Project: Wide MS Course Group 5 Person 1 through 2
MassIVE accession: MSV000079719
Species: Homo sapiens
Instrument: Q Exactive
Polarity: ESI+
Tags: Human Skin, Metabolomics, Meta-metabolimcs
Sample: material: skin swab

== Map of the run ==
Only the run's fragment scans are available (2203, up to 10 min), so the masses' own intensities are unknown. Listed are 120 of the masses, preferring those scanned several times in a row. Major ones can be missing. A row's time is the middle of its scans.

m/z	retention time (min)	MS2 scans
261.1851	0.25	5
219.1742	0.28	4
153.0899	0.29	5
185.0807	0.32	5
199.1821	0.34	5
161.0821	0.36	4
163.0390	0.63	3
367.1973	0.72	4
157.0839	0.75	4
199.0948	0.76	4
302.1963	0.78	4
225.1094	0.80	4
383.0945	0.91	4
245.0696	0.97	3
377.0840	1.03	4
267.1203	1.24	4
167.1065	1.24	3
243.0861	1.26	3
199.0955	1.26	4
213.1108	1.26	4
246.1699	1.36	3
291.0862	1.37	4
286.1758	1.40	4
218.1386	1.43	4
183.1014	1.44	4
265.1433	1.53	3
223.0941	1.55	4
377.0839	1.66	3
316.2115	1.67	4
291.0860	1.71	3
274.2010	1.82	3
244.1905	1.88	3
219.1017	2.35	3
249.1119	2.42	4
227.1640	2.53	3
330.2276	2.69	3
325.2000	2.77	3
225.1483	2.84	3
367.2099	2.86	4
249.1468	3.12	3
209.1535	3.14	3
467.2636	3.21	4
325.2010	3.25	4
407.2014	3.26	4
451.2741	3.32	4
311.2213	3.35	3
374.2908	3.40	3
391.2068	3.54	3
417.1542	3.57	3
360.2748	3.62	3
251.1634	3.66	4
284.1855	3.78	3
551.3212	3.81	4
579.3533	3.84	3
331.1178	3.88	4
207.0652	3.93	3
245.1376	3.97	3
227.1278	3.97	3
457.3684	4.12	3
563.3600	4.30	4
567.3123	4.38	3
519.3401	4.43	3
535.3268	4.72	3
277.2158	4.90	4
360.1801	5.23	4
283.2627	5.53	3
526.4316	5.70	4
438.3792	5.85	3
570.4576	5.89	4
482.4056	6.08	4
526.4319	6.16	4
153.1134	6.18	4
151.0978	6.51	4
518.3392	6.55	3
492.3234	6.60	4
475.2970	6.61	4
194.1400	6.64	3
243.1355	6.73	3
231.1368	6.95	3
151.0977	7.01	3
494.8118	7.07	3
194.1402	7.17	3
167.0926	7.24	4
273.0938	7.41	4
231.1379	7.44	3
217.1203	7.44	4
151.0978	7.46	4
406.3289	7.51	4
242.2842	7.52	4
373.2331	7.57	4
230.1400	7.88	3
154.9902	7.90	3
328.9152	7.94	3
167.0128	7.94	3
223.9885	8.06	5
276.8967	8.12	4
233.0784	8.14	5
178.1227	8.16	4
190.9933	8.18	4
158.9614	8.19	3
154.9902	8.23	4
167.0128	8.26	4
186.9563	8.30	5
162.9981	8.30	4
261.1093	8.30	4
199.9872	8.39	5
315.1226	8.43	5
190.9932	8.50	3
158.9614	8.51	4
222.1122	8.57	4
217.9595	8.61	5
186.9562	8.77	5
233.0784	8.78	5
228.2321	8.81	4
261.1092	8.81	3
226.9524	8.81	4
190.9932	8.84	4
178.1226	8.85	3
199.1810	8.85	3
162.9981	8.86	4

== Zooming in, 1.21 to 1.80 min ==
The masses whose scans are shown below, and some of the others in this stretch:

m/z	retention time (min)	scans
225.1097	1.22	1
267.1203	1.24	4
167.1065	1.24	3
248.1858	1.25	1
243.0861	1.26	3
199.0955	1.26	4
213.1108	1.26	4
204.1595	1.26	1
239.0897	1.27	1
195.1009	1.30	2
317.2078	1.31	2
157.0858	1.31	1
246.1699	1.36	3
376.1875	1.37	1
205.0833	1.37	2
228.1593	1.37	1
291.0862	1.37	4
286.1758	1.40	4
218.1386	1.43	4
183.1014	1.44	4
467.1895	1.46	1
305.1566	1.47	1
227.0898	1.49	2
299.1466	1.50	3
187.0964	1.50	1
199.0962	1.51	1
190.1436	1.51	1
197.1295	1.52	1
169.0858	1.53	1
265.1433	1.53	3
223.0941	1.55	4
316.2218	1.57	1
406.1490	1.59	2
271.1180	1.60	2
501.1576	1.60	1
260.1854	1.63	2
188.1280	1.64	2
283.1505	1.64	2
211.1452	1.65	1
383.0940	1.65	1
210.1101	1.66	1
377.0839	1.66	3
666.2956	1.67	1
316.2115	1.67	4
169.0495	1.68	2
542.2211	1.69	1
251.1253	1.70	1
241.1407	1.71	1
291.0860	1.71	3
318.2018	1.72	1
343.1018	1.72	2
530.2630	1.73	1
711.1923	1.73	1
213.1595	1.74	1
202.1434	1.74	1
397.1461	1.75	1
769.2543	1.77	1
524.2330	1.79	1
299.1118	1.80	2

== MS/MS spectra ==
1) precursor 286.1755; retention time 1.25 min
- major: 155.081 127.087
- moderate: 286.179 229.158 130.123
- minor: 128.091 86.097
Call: Formula candidates: C13H24N3O4+ 0.80. If right, neutral C13H23N3O4, [M+H]+. Assuming C13H24N3O4+: assigned product ions: 155.081 C7H11N2O2+, 130.123 C7H16NO+, 127.087 C6H11N2O+, 86.097 C5H12N+.

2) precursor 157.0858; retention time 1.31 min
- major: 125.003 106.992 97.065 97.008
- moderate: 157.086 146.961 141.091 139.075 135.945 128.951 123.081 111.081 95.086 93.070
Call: C8H13O3+; most likely C8H12O3 as [M+H]+. No structure assigned. Some main peaks are unassigned, so the spectrum may be mixed.

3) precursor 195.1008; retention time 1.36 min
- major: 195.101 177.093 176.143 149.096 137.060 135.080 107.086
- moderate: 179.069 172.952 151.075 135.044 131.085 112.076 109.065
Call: C11H15O3+; most likely C11H14O3 as [M+H]+. No structure assigned. Estimated probability 0.78.
Assigned peaks: 195.101 C11H15O3+ (precursor); 179.069 C10H11O3+ (CH4 lost); 151.075 C9H11O2+ (C2H4O lost); 149.096 C10H13O+ (CH2O2 lost); 137.060 C8H9O2+ (C3H6O lost); 135.044 C8H7O2+ (C3H8O lost); 131.085 C10H11+ (CH2O2 + H2O lost); 109.065 C7H9O+ (C4H6O2 lost); 107.086 C8H11+ (C3H4O3 lost)

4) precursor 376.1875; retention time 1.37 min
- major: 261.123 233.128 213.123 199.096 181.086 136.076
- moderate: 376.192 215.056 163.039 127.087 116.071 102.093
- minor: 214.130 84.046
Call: C19H26N3O5+; most likely C19H25N3O5 as [M+H]+. No structure assigned. Estimated probability 0.98. Likely class: Polypeptides.
Assigned peaks: 261.123 C14H17N2O3+; 233.128 C13H17N2O2+; 213.123 C10H17N2O3+; 199.096 C10H15O4+; 181.086 C10H13O3+; 163.039 C9H7O3+; 136.076 C8H10NO+; 127.087 C6H11N2O+; 116.071 C5H10NO2+
Ranked candidates for C19H25N3O5 [M+H]+: Tyr-Pro-Pro, NC(Cc1ccc(O)cc1)C(=O)N1CCCC1C(=O)N1CCCC1C(=O)O: 0.44; other: 0.56

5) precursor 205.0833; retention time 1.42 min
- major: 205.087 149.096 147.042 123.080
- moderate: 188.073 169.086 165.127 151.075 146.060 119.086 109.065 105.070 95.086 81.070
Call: Small ions: 149.096 C10H13O+, 119.086 C9H11+, 109.065 C7H9O+, 105.070 C8H9+, 95.086 C7H11+, 81.070 C6H9+.

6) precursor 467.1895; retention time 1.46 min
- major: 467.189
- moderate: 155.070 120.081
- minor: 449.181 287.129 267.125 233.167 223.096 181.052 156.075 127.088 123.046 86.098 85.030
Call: Small ions: 155.070 C8H11O3+, 120.081 C8H10N+. Commonly read as 120.081 (phenylalanine immonium), though other structures fit.

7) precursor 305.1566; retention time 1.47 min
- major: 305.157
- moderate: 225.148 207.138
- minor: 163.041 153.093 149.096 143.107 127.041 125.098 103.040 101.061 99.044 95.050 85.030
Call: Ion formula C12H26NaO7+; adduct and structure open. This ion alone may not settle the call.

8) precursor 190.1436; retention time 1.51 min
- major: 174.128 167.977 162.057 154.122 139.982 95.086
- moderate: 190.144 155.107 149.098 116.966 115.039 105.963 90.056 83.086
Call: Ion formula probably C9H20NO3+. Some main peaks are unassigned, so the spectrum may be mixed.

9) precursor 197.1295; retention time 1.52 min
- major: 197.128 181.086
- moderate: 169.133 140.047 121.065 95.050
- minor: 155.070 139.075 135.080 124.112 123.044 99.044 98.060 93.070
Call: Ion formula probably C10H17N2O2+. Estimated probability 0.83.
Assigned peaks: 197.128 C10H17N2O2+ (precursor); 169.133 C9H17N2O+ (CO lost); 139.075 C8H11O2+ (C2H6N2 lost); 124.112 C8H14N+ (C2H3NO2 lost); 123.044 C7H7O2+ (C3H10N2 lost); 121.065 C8H9O+ (C2H8N2O lost); 99.044 C5H7O2+ (C5H10N2 lost); 98.060 C5H8NO+ (C5H9NO lost); 95.050 C6H7O+; 93.070 C7H9+

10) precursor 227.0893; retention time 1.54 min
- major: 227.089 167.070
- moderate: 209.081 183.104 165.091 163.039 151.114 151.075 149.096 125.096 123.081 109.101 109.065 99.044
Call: Small ions: 99.044 C5H7O2+.

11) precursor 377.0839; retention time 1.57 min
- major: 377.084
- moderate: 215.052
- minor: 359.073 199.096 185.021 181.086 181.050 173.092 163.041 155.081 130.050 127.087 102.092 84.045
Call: [M+Na]+ of C16H18O9; probably Chlorogenic Acid, O=C(C=Cc1ccc(O)c(O)c1)OC1CC(O)(C(=O)O)CC(O)C1O or a near isomer. Estimated probability 0.78.
Assigned peaks: 377.084 C16H18NaO9+ (precursor); 359.073 C16H16NaO8+ (H2O lost); 215.052 C7H12NaO6+; 199.096 C10H15O4+; 185.021 C9H6NaO3+; 181.086 C10H13O3+; 181.050 C9H9O4+
Ranked candidates for C16H18O9 [M+Na]+: Chlorogenic Acid, O=C(C=Cc1ccc(O)c(O)c1)OC1CC(O)(C(=O)O)CC(O)C1O: 0.18; O=C(C=Cc1ccc(O)c(O)c1)OC1CC(O)CC(O)(C(=O)O)C1O: 0.04; other: 0.78

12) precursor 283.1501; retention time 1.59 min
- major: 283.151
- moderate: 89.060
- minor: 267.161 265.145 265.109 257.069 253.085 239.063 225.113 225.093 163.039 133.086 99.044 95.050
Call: Ion formula probably C13H24NaO5+.

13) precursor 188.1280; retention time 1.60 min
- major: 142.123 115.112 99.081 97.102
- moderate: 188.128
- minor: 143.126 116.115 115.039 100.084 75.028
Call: Tentatively 2-amino-4-oxononanoic acid, CCCCCC(=O)CC(N)C(=O)O (C9H17NO3, [M+H]+). Estimated probability 0.64. Likely class: Carboxylic acids and derivatives.
Assigned peaks: 188.128 C9H18NO3+ (precursor); 142.123 C8H16NO+ (CH2O2 lost); 115.112 C7H15O+ (C2H3NO2 lost); 115.039 C5H7O3+ (C4H11N lost); 99.081 C6H11O+ (C3H7NO2 lost); 97.102 C7H13+ (C2H5NO3 lost)
Ranked candidates for C9H17NO3 [M+H]+: 2-amino-4-oxononanoic acid, CCCCCC(=O)CC(N)C(=O)O: 0.64; other: 0.36

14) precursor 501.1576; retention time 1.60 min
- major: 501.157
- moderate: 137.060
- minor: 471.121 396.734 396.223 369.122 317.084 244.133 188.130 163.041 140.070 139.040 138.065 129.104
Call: [M+Na]+ of C20H30O13; a weak lead is Kelampayoside A, COc1cc(OC2OC(COC3OCC(O)(CO)C3O)C(O)C(O)C2O)cc(OC)c1OC or something close to it. This scan alone may not settle the call. Estimated probability 0.62.
Assigned peaks: 501.157 C20H30NaO13+ (precursor); 317.084 C11H18NaO9+; 137.060 C8H9O2+
Ranked candidates for C20H30O13 [M+Na]+: Kelampayoside A, COc1cc(OC2OC(COC3OCC(O)(CO)C3O)C(O)C(O)C2O)cc(OC)c1OC: 0.13; COc1cc(OC2OC(COC3OCC(O)C(O)C3O)C(O)C(O)C2O)cc(OC)c1OC: 0.04; other: 0.83

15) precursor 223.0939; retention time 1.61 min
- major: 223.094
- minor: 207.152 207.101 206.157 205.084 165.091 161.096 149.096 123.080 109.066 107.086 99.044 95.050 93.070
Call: C10H16NaO4+; most likely C10H16O4 as [M+Na]+. No structure assigned.

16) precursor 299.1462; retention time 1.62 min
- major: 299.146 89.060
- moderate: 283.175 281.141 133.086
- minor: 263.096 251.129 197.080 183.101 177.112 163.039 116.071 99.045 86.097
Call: Small ions: 116.071 C5H10NO2+, 89.060 C4H9O2+, 86.097 C5H12N+. Commonly read as 89.060 (polyethylene glycol unit), though other structures fit.

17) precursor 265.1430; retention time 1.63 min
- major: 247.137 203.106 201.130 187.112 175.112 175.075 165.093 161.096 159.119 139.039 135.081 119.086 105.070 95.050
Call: Losses from the precursor: C6H10O4 to 119.086. Small ions: 139.039 C7H7O3+, 119.086 C9H11+, 105.070 C8H9+, 95.050 C6H7O+.

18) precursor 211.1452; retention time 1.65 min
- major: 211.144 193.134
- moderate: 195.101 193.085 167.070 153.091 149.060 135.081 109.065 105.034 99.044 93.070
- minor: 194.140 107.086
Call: Ion formula probably C11H19N2O2+. This spectrum alone may not be enough to confirm it. Estimated probability 0.58.
Assigned peaks: 211.144 C11H19N2O2+ (precursor); 193.134 C11H17N2O+ (H2O lost); 153.091 C9H13O2+ (C2H6N2 lost); 109.065 C7H9O+; 107.086 C8H11+; 105.034 C7H5O+; 99.044 C5H7O2+; 93.070 C7H9+
Ranked candidates for C11H18N2O2 [M+H]+: 8-(1H-imidazol-5-yl)octanoic acid, O=C(O)CCCCCCCc1cnc[nH]1: 0.12; other: 0.88

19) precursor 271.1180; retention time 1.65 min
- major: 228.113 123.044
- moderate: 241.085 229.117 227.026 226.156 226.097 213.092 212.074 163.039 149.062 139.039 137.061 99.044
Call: Formula candidates: C14H15N4O2+ 0.64. If right, neutral C14H14N4O2, [M+H]+. Assuming C14H15N4O2+: peaks explained: 228.113 C13H14N3O+, 226.097 C13H12N3O+, 123.044 C7H7O2+, 99.044 C5H7O2+. Losses from the precursor: HNCO to 228.113, CH3NO to 226.097.

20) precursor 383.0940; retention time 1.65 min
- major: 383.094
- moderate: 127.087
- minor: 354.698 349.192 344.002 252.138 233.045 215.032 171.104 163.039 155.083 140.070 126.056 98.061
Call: Small ions: 127.087 C6H11N2O+.

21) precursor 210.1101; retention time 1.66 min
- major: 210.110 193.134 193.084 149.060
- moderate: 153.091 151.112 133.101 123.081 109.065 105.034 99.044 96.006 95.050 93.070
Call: Comes out with scan 13, and together they fit one molecule, C9H17NO3, as [M+H]+ there and [M+Na]+ here. The ion is then C9H17NNaO3+.
Assigned peaks: 210.110 C9H17NNaO3+ (precursor); 193.084 C9H14NaO3+ (NH3 lost); 153.091 C9H13O2+; 109.065 C7H9O+; 105.034 C7H5O+; 99.044 C5H7O2+; 96.006 C2H3NNaO2+; 95.050 C6H7O+; 93.070 C7H9+

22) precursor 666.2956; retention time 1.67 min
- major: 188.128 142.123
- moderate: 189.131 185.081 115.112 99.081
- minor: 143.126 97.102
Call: Small ions: 142.123 C8H16NO+, 115.112 C7H15O+, 99.081 C6H11O+.

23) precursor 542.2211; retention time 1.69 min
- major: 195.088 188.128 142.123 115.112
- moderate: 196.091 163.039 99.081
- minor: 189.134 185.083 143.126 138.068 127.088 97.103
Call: Small ions: 142.123 C8H16NO+, 115.112 C7H15O+, 99.081 C6H11O+.

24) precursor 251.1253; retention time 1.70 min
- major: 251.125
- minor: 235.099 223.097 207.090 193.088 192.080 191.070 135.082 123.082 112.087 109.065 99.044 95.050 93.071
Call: Ion formula probably C12H20NaO4+. This scan alone may not settle the call.

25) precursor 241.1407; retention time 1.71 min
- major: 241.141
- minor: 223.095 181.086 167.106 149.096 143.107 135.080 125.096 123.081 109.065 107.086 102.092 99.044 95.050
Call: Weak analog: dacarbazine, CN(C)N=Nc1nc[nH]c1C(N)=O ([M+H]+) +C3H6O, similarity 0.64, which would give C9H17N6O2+. Small ions: 143.107 C8H15O2+, 102.092 C5H12NO+.

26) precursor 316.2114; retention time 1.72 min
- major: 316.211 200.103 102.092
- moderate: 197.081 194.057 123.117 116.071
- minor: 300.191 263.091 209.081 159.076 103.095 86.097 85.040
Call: C16H30NO5+; most likely C16H29NO5 as [M+H]+. No structure assigned. Estimated probability 0.84.
Assigned peaks: 316.211 C16H30NO5+ (precursor); 123.117 C9H15+; 116.071 C5H10NO2+; 102.092 C5H12NO+; 86.097 C5H12N+
Ranked candidates for C16H29NO5 [M+H]+: COC(=O)CCC(=O)OCCN1C(C)(C)CC(O)CC1(C)C: 0.13; other: 0.87

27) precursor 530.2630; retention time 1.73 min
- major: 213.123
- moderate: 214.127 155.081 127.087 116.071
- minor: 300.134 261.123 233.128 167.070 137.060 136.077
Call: Small ions: 155.081 C7H11N2O2+, 127.087 C6H11N2O+, 116.071 C5H10NO2+.

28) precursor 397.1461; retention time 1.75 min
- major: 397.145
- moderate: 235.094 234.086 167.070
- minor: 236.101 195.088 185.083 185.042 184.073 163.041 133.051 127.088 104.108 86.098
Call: Losses from the precursor: C6H10O5 to 235.094. Small ions: 133.051 C6H5N4+.

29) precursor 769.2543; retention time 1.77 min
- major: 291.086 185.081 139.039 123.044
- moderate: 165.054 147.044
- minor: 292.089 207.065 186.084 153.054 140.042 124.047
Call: Ion formula probably C35H45O19+. Estimated probability 0.67.
Assigned peaks: 291.086 C15H15O6+; 207.065 C11H11O4+; 185.081 C9H13O4+; 165.054 C9H9O3+; 153.054 C8H9O3+; 147.044 C9H7O2+; 139.039 C7H7O3+; 123.044 C7H7O2+

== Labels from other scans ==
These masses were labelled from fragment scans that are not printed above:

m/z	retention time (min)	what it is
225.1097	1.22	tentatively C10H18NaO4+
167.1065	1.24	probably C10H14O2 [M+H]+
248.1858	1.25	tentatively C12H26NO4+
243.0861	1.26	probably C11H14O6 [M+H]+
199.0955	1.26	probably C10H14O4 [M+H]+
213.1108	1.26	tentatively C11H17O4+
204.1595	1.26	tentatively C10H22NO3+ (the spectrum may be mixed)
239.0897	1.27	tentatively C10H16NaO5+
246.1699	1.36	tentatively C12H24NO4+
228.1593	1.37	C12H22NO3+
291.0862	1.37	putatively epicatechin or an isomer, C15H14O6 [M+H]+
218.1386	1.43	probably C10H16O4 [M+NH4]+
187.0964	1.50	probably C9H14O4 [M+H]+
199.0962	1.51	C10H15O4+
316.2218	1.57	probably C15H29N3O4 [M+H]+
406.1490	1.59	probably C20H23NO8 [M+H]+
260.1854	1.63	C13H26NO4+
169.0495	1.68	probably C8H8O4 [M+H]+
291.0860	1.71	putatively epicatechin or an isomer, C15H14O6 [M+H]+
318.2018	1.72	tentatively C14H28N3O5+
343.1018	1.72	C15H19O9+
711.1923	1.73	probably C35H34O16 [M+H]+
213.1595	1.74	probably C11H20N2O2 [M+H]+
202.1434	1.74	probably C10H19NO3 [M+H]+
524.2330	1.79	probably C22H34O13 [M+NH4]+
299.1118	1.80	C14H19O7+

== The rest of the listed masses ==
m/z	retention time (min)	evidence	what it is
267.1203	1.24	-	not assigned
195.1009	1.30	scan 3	probably C11H14O3 [M+H]+
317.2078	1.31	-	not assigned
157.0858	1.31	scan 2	probably C8H12O3 [M+H]+ (the spectrum may be mixed)
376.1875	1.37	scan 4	probably C19H25N3O5 [M+H]+
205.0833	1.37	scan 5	not assigned
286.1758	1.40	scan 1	not assigned
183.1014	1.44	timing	probably [M+H-H2O]+ of the molecule that gives 218.1386 (C10H16O4)
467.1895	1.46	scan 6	not assigned
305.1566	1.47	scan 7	probably C12H26NaO7+
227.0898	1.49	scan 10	not assigned
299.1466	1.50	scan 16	not assigned
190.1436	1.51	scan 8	tentatively C9H20NO3+ (the spectrum may be mixed)
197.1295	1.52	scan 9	tentatively C10H17N2O2+
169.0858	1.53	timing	probably [M+H-H2O]+ of the molecule that gives 187.0964 (C9H14O4)
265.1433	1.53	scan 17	not assigned
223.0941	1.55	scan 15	probably C10H16O4 [M+Na]+
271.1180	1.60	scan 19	not assigned
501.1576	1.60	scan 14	tentatively Kelampayoside A or an isomer, C20H30O13 [M+Na]+
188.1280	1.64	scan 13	tentatively 2-amino-4-oxononanoic acid, C9H17NO3 [M+H]+
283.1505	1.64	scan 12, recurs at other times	tentatively C13H24NaO5+ (perhaps background, or a peak's tail)
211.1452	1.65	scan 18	tentatively C11H19N2O2+
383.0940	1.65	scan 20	not assigned
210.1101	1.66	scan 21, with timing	probably [M+Na]+ of the molecule that gives 188.1280 (tentatively 2-amino-4-oxononanoic acid)
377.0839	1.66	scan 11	likely Chlorogenic Acid or an isomer, C16H18O9 [M+Na]+
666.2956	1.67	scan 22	not assigned
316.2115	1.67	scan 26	probably C16H29NO5 [M+H]+
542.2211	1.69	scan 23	not assigned
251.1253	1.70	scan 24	tentatively C12H20NaO4+
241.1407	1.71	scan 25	not assigned
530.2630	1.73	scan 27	not assigned
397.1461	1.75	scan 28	not assigned
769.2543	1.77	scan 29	tentatively C35H45O19+

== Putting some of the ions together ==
- At 1.43 min, 2 masses probably come from one molecule, C10H16O4: 218.1386 [M+NH4]+ and 183.1014 [M+H-H2O]+.
- At 1.50 min, 2 masses probably come from one molecule, C9H14O4: 187.0964 [M+H]+ and 169.0858 [M+H-H2O]+.
- At 1.64 min, 2 masses probably come from one molecule, tentatively 2-amino-4-oxononanoic acid (C9H17NO3): 188.1280 [M+H]+ and 210.1101 [M+Na]+.